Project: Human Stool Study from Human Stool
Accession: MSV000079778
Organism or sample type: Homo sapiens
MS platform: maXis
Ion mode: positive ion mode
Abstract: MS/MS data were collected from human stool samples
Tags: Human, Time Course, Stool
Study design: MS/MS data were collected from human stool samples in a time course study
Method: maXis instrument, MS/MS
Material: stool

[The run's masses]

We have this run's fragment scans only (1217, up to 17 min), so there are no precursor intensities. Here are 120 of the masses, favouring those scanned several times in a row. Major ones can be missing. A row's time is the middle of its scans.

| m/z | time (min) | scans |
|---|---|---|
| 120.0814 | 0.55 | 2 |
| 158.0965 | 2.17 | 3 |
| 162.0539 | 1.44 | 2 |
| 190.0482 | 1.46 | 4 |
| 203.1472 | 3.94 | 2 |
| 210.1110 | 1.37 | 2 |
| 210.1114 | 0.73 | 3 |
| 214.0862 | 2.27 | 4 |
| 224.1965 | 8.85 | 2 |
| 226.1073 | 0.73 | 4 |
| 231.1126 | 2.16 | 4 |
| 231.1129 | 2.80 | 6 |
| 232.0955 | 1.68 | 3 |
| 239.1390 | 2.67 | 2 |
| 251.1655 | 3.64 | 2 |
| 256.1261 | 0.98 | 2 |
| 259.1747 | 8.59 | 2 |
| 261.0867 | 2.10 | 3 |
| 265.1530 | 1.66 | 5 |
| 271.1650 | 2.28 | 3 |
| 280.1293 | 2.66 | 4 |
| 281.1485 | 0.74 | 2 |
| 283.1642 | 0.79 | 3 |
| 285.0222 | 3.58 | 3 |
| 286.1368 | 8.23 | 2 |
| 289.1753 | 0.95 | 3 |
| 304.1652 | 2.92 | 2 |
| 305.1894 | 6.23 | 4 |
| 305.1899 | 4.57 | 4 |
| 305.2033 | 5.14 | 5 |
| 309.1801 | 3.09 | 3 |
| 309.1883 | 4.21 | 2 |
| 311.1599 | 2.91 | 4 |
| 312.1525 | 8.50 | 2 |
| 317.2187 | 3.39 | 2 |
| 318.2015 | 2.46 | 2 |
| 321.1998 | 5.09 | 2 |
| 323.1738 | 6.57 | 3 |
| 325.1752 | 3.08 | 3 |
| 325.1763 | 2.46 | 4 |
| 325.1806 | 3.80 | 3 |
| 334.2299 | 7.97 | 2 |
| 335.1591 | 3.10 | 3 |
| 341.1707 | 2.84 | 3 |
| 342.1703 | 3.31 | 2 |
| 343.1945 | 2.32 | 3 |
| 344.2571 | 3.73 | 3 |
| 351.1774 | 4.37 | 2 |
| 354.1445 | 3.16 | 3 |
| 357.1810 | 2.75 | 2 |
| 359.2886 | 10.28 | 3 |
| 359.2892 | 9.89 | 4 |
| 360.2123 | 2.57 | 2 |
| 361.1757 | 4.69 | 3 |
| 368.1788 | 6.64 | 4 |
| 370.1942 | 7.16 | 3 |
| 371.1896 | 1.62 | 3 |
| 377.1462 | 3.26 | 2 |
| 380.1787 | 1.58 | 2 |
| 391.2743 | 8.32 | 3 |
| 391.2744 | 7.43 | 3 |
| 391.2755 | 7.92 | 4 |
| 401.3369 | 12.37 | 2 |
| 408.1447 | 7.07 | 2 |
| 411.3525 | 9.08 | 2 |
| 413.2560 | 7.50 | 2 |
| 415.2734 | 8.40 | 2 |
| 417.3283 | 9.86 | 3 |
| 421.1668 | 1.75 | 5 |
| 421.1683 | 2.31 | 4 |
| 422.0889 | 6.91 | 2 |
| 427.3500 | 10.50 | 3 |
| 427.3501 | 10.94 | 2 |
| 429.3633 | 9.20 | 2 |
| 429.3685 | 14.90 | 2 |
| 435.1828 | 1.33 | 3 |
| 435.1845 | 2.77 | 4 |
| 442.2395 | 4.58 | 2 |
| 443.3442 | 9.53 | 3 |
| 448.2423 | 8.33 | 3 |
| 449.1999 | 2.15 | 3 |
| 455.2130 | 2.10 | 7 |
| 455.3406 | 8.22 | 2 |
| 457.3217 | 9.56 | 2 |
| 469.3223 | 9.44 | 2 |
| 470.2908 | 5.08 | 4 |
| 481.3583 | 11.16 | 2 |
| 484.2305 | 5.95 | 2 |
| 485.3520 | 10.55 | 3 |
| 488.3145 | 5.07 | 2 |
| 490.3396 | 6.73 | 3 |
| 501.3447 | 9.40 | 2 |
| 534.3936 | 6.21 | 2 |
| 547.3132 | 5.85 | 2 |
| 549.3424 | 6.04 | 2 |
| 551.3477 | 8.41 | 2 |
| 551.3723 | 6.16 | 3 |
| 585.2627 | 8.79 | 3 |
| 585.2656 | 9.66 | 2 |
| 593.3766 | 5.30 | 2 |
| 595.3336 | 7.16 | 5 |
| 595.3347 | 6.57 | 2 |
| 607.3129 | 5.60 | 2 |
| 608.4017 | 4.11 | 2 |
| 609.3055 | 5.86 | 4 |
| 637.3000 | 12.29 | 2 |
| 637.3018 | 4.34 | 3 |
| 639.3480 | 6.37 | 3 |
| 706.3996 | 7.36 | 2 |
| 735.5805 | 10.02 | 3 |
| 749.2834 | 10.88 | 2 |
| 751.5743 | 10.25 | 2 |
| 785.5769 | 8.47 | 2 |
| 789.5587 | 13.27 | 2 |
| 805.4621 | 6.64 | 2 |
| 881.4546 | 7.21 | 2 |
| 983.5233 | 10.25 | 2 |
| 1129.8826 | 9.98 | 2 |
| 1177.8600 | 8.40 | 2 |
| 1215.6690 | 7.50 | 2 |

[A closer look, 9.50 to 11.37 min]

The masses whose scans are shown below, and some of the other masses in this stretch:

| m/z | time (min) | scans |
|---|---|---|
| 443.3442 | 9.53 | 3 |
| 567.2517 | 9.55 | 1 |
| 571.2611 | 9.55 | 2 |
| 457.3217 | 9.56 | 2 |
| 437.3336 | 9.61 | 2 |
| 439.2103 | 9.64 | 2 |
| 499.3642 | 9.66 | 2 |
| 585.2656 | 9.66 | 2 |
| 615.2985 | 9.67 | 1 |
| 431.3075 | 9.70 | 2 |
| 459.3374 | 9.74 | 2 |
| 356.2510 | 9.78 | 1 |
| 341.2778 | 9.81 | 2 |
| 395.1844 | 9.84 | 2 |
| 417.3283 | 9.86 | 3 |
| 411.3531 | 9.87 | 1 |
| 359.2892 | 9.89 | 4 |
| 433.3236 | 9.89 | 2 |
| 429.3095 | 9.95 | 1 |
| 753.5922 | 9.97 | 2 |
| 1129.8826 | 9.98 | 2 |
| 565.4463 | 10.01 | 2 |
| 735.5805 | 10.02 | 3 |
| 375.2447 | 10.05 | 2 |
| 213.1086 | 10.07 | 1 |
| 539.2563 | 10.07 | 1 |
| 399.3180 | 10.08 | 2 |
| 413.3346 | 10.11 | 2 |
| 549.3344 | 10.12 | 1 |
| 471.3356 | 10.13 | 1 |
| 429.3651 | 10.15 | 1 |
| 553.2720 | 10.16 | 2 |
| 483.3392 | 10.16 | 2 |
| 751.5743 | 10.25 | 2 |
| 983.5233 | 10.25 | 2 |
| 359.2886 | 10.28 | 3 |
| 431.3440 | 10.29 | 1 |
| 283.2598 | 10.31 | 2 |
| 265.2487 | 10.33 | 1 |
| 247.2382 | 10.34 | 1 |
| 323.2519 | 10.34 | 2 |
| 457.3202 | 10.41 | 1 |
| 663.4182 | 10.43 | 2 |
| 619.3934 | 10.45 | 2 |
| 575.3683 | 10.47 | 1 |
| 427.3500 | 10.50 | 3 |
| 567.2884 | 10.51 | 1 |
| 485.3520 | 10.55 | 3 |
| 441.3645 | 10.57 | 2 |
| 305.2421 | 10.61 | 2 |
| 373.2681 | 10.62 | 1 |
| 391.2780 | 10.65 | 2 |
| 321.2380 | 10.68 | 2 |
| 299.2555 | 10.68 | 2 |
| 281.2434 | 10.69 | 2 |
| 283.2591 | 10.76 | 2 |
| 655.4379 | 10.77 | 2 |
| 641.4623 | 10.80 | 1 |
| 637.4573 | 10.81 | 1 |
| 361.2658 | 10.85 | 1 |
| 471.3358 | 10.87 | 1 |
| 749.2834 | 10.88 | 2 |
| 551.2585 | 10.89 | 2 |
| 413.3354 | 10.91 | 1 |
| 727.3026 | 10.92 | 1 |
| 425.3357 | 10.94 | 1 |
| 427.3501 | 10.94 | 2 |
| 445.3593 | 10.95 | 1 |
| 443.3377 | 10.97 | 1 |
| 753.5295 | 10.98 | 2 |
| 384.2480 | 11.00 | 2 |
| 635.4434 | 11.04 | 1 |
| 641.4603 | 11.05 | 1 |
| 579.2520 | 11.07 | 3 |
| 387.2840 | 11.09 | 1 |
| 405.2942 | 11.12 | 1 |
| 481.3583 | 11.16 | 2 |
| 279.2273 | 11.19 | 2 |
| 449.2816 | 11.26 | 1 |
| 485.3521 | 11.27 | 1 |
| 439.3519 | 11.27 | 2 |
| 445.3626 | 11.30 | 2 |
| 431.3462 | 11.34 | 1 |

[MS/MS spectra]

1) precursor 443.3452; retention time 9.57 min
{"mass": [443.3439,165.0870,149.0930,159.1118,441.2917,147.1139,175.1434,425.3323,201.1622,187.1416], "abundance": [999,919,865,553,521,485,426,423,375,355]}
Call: Neutral losses: H2O to 425.3323. Ranked ion formulas (unconfirmed): C24H47N2O5+ 0.37.

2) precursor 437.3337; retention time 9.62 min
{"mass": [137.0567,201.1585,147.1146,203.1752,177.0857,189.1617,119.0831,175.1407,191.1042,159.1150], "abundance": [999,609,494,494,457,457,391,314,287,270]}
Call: Not annotated.

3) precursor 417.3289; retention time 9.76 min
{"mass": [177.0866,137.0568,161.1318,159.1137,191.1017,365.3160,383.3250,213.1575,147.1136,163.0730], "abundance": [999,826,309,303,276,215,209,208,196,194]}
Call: Ranked ion formulas (unconfirmed): C22H45N2O5+ 0.23.

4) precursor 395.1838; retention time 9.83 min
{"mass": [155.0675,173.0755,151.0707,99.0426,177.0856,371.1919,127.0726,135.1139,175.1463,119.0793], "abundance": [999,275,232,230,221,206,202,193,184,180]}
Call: Not annotated.

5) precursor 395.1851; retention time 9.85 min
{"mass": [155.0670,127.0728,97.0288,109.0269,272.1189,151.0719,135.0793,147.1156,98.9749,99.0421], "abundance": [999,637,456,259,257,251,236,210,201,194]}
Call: Ranked ion formulas (unconfirmed): C19H32NaO5S+ 0.13.

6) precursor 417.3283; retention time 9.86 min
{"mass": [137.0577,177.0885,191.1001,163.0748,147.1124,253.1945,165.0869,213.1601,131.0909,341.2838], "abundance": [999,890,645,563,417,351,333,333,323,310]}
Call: Unknown.

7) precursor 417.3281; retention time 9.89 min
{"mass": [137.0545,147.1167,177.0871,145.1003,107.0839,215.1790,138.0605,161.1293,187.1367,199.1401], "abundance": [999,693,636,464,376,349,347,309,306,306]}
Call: Unknown.

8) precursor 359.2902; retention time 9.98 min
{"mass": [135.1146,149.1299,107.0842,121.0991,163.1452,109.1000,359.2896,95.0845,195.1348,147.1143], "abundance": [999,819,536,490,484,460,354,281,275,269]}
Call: Best ion formula, uncertain: C24H39O2+. A better scan would help confirm this. Much of the strong signal is not assigned to this ion.

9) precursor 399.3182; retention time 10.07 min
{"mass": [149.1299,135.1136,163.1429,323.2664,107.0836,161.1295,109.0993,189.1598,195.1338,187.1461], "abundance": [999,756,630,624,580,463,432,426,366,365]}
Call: Ranked ion formulas (unconfirmed): C22H43N2O4+ 0.16.

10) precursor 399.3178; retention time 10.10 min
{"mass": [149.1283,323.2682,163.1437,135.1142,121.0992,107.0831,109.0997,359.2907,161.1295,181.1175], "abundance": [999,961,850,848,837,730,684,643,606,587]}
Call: Ranked ion formulas (unconfirmed): C22H43N2O4+ 0.14.

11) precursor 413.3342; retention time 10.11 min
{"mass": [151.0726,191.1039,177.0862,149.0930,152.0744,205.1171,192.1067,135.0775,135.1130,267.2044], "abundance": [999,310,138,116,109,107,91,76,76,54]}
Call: Ranked ion formulas (unconfirmed): C23H45N2O4+ 0.16.

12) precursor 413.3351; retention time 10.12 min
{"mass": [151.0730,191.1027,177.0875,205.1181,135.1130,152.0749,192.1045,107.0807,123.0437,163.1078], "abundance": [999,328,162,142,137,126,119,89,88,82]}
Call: Ranked ion formulas (unconfirmed): C23H45N2O4+ 0.28.

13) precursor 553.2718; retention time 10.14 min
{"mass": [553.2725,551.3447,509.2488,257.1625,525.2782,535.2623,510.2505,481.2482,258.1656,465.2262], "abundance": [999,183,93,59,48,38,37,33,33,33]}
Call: Neutral losses: H2O to 535.2623, CO to 525.2782.

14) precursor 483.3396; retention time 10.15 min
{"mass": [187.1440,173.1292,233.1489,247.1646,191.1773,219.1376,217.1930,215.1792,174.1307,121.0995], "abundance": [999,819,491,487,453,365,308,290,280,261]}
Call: Ranked ion formulas (unconfirmed): C26H47N2O6+ 0.09.

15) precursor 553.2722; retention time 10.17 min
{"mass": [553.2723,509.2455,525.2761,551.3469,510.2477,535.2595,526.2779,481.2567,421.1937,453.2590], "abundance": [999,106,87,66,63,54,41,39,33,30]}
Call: Neutral losses: H2O to 535.2595, CO to 525.2761.

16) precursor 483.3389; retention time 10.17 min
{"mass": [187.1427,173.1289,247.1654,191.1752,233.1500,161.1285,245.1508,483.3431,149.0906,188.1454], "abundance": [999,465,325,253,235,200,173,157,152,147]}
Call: Small ions: 149.0906 C5H13N2O3+. Ranked ion formulas (unconfirmed): C26H47N2O6+ 0.08.

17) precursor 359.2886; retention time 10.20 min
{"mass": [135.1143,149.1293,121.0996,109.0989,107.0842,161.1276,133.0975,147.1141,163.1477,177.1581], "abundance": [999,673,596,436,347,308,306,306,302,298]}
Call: Ranked ion formulas (unconfirmed): C19H39N2O4+ 0.89. If right, neutral C19H38N2O4, [M+H]+. Under C19H39N2O4+: fragments: 177.1581 C8H21N2O2+, 163.1477 C12H19+, 161.1276 C7H17N2O2+, 149.1293 C6H17N2O2+, 147.1141 C6H15N2O2+, 135.1143 C5H15N2O2+, 133.0975 C5H13N2O2+, 121.0996 C9H13+, 107.0842 C8H11+.

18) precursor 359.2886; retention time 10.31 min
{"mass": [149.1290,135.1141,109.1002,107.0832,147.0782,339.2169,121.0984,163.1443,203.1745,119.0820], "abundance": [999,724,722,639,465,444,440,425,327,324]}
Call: Ranked ion formulas (unconfirmed): C19H39N2O4+ 0.36.

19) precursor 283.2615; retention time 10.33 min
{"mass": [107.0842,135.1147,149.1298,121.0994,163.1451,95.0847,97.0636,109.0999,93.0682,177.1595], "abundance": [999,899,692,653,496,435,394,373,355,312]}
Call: Ion C18H35O2+, likely [M+H]+ of C18H34O2; structure open. (p = 0.86).
Peak assignments:
93.0682 C7H9+
95.0847 C7H11+
97.0636 C6H9O+
107.0842 C8H11+
109.0999 C8H13+
121.0994 C9H13+

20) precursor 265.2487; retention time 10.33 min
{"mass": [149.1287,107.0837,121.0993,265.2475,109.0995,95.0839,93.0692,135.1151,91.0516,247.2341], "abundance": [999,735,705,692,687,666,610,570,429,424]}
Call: Comes out with scan 19, and together they fit one molecule, C18H34O2, as [M+H]+ there and [M+H-H2O]+ here. From this scan alone: Best ion formula, uncertain: C16H34NaO+. Another ion of the same compound would help confirm this. (p = 0.77)

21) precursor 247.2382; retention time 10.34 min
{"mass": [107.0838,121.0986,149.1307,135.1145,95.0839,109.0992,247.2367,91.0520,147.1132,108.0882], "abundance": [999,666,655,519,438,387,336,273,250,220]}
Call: Appears at about the same time as scan 19, and the two masses fit one molecule, C18H34O2, as [M+H]+ there and [M+H-2H2O]+ here. Going by this scan only: Best ion formula, uncertain: C16H32Na+. (p = 0.82)

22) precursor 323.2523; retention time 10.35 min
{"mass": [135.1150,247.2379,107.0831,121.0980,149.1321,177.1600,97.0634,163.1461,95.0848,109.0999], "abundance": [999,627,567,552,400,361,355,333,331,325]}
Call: Best ion formula, uncertain: C18H36NaO3+. A better scan would help confirm this. (p = 0.69).
Peak assignments:
149.1321 C11H17+
Ranked candidates for C18H36O3 [M+Na]+:
18-hydroxyoctadecanoic acid, O=C(O)CCCCCCCCCCCCCCCCCO (0.15)
10(S)-Hydroxyoctadecanoic acid, CCCCCCCCC(O)CCCCCCCCC(=O)O (0.07)
9-hydroxy-octadecanoate, CCCCCCCCCC(O)CCCCCCCC(=O)O (0.03)
not listed (0.75)

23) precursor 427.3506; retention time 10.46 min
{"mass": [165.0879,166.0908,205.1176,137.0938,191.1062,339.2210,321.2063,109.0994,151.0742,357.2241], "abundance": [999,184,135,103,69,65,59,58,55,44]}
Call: Ranked ion formulas (unconfirmed): C24H47N2O4+ 0.20.

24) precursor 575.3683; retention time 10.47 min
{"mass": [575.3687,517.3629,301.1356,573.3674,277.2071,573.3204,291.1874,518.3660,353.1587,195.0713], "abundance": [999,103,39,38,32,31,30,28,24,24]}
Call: Unknown.

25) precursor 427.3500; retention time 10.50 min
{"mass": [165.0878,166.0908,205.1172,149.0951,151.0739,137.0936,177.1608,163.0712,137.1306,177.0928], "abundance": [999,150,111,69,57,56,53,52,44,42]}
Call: Ranked ion formulas (unconfirmed): C24H47N2O4+ 0.16.

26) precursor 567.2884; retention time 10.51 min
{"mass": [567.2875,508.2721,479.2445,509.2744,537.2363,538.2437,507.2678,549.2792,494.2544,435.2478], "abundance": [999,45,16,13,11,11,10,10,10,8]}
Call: Neutral losses: H2O to 549.2792, C2H4O2 to 507.2678, C5H8O4 to 435.2478. Ranked ion formulas (unconfirmed): C35H39N2O5+ 0.27.

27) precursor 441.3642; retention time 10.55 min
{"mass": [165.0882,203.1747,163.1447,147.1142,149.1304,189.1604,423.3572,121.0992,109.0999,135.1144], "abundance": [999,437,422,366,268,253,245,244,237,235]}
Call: Neutral losses: H2O to 423.3572. Ranked ion formulas (unconfirmed): C25H49N2O4+ 0.50. If right, neutral C25H48N2O4, [M+H]+. Under C25H49N2O4+: peaks explained: 423.3572 C25H47N2O3+, 203.1747 C10H23N2O2+, 189.1604 C9H21N2O2+, 165.0882 C5H13N2O4+, 163.1447 C7H19N2O2+, 147.1142 C6H15N2O2+, 135.1144 C5H15N2O2+, 109.0999 C8H13+.

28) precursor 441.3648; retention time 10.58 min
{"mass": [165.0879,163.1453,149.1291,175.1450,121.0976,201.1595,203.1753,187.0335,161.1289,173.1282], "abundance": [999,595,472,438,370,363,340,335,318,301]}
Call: Ranked ion formulas (unconfirmed): C25H49N2O4+ 0.53. If right, neutral C25H48N2O4, [M+H]+. Under C25H49N2O4+: assigned product ions: 203.1753 C10H23N2O2+, 201.1595 C10H21N2O2+, 175.1450 C8H19N2O2+, 173.1282 C8H17N2O2+, 165.0879 C5H13N2O4+, 163.1453 C7H19N2O2+, 161.1289 C7H17N2O2+, 149.1291 C6H17N2O2+, 121.0976 C4H13N2O2+.

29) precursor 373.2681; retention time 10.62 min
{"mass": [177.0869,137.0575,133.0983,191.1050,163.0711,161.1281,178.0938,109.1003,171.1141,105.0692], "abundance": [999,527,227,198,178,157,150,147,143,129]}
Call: Ranked ion formulas (unconfirmed): C19H37N2O5+ 0.35.

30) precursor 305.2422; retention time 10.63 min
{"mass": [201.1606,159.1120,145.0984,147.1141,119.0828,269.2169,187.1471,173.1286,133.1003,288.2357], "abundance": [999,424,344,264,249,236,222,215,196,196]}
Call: Ranked ion formulas (unconfirmed): C15H33N2O4+ 0.73. If right, neutral C15H32N2O4, [M+H]+. Under C15H33N2O4+: fragments: 201.1606 C10H21N2O2+, 187.1471 C14H19+, 173.1286 C8H17N2O2+, 159.1120 C7H15N2O2+, 147.1141 C6H15N2O2+, 145.0984 C6H13N2O2+, 133.1003 C10H13+, 119.0828 C4H11N2O2+.

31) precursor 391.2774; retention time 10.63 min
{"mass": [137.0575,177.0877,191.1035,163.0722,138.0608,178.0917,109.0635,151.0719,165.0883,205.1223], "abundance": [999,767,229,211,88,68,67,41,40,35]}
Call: Ranked ion formulas (unconfirmed): C19H39N2O6+ 0.27.

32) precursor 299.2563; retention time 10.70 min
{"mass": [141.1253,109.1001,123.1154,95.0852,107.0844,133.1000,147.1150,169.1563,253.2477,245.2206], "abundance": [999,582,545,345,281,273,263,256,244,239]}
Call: Best ion formula, uncertain: C18H35O3+.

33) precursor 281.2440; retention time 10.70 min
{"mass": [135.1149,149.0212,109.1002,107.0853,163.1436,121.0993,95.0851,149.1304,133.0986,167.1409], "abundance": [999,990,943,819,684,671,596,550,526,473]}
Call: The ion is C18H33O2+. A better scan would help confirm this. Much of the strong signal is not assigned to this ion.

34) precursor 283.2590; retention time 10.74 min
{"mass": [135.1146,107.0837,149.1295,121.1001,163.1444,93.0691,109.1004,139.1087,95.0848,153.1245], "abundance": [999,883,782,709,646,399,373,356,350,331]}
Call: No confident match or formula.

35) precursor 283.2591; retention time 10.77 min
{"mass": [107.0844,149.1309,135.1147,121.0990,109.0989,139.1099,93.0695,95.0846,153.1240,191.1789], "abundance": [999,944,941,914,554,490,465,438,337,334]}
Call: No confident match or formula.

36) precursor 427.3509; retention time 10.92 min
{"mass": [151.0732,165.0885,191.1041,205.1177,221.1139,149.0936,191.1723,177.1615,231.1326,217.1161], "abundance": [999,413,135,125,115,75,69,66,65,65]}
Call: Ranked ion formulas (unconfirmed): C24H47N2O4+ 0.34.

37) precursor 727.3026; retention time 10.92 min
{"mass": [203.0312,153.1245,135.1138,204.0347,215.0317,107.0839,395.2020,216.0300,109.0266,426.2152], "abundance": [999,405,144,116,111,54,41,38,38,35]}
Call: Best ion formula, uncertain: C42H47O11+. Another ion of the same compound would help confirm this. Much of the strong signal is not assigned to this ion.

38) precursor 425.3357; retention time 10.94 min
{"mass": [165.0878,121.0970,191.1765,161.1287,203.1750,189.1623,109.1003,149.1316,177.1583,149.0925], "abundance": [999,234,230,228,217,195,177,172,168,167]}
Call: Best ion formula, uncertain: C29H45O2+. A better scan would help confirm this. Much of the strong signal is not assigned to this ion.

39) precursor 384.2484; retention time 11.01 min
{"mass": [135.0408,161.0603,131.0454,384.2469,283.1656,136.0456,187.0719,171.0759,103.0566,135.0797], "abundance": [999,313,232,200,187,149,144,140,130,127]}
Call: The ion is C24H34NO3+. A better scan would help confirm this. Much of the strong signal is not assigned to this ion.

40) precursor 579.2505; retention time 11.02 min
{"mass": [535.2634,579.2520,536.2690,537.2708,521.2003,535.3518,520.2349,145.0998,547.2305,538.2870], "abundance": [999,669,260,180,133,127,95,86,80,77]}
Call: Neutral losses: CO2 to 535.2634.

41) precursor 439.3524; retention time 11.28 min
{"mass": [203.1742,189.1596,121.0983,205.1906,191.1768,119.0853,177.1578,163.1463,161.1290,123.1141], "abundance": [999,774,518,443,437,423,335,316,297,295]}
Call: Best ion formula, uncertain: C30H47O2+. Much of the strong signal is not assigned to this ion.

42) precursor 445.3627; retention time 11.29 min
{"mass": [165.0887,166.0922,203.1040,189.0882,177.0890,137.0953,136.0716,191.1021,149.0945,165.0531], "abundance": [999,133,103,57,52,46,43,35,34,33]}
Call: Best ion formula, uncertain: C29H49O3+. A better scan would help confirm this. Much of the strong signal is not assigned to this ion.

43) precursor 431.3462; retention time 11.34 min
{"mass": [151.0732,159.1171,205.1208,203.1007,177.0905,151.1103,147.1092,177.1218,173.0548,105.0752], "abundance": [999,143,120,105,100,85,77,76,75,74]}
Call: Ranked ion formulas (unconfirmed): C23H47N2O5+ 0.20.

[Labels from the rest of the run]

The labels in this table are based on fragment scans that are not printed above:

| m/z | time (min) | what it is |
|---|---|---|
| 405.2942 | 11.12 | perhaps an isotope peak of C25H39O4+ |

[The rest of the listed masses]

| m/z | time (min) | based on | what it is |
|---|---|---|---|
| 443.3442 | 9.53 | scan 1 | unassigned |
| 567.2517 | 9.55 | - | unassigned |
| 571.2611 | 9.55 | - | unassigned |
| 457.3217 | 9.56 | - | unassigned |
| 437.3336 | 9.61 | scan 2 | unassigned |
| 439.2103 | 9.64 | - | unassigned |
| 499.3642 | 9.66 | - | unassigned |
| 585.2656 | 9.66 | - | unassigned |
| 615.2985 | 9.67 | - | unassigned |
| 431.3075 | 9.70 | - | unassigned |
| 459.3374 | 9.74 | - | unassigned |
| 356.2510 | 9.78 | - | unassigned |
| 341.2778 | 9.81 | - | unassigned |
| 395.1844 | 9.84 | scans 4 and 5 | unassigned |
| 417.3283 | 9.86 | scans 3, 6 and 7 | unassigned |
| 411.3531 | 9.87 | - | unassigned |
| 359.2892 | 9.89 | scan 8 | tentatively C24H39O2+ (the spectrum may be mixed) |
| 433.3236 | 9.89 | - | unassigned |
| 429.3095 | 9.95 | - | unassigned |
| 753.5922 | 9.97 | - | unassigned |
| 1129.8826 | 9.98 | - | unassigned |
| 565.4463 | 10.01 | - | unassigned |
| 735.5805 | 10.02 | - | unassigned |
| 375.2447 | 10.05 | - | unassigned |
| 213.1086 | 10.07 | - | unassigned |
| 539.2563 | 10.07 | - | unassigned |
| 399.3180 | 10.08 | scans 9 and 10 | unassigned |
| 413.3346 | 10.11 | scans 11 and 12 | unassigned |
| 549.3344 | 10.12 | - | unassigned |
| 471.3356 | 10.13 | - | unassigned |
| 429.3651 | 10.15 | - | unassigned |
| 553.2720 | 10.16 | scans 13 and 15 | unassigned |
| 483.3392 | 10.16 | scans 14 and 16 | unassigned |
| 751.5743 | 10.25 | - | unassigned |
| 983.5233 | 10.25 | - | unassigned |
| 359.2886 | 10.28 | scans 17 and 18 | unassigned |
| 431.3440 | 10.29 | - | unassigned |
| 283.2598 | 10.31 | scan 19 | probably C18H34O2 [M+H]+ |
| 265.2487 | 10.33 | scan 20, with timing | tentatively C16H34NaO+, though it may just be [M+H-H2O]+ of the molecule that gives 283.2598 (C18H34O2) |
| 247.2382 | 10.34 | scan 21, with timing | tentatively C16H32Na+, though it may just be [M+H-2H2O]+ of the molecule that gives 283.2598 (C18H34O2) |
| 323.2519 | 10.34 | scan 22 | tentatively C18H36NaO3+ |
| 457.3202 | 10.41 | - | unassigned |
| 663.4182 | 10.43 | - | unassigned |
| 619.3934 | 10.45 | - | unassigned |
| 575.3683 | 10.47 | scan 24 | unassigned |
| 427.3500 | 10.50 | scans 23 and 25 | unassigned |
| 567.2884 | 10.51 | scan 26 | unassigned |
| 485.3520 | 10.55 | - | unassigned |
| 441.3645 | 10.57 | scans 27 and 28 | unassigned |
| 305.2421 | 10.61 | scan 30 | unassigned |
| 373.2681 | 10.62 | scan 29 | unassigned |
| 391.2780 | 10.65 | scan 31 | unassigned |
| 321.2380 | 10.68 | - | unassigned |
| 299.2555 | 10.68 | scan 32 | tentatively C18H35O3+ |
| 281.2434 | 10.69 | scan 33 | probably C18H33O2+ (the spectrum may be mixed) |
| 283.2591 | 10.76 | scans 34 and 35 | unassigned |
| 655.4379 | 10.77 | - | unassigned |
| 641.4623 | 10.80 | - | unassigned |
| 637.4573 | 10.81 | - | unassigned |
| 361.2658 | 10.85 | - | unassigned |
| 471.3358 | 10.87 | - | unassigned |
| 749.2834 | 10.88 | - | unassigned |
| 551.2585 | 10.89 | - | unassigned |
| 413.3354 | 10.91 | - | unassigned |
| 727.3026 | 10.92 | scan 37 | tentatively C42H47O11+ (the spectrum may be mixed) |
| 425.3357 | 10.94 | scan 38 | tentatively C29H45O2+ (the spectrum may be mixed) |
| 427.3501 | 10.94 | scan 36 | unassigned |
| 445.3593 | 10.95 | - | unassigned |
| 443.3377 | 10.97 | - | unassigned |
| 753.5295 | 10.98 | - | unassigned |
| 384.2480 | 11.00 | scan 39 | probably C24H34NO3+ (the spectrum may be mixed) |
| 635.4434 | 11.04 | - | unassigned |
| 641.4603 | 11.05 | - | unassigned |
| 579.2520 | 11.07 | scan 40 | unassigned |
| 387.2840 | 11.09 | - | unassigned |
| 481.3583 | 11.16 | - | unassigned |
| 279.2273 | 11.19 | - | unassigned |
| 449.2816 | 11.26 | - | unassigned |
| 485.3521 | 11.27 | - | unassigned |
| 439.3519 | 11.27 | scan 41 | tentatively C30H47O2+ (the spectrum may be mixed) |
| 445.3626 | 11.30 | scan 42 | tentatively C29H49O3+ (the spectrum may be mixed) |
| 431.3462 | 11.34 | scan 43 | unassigned |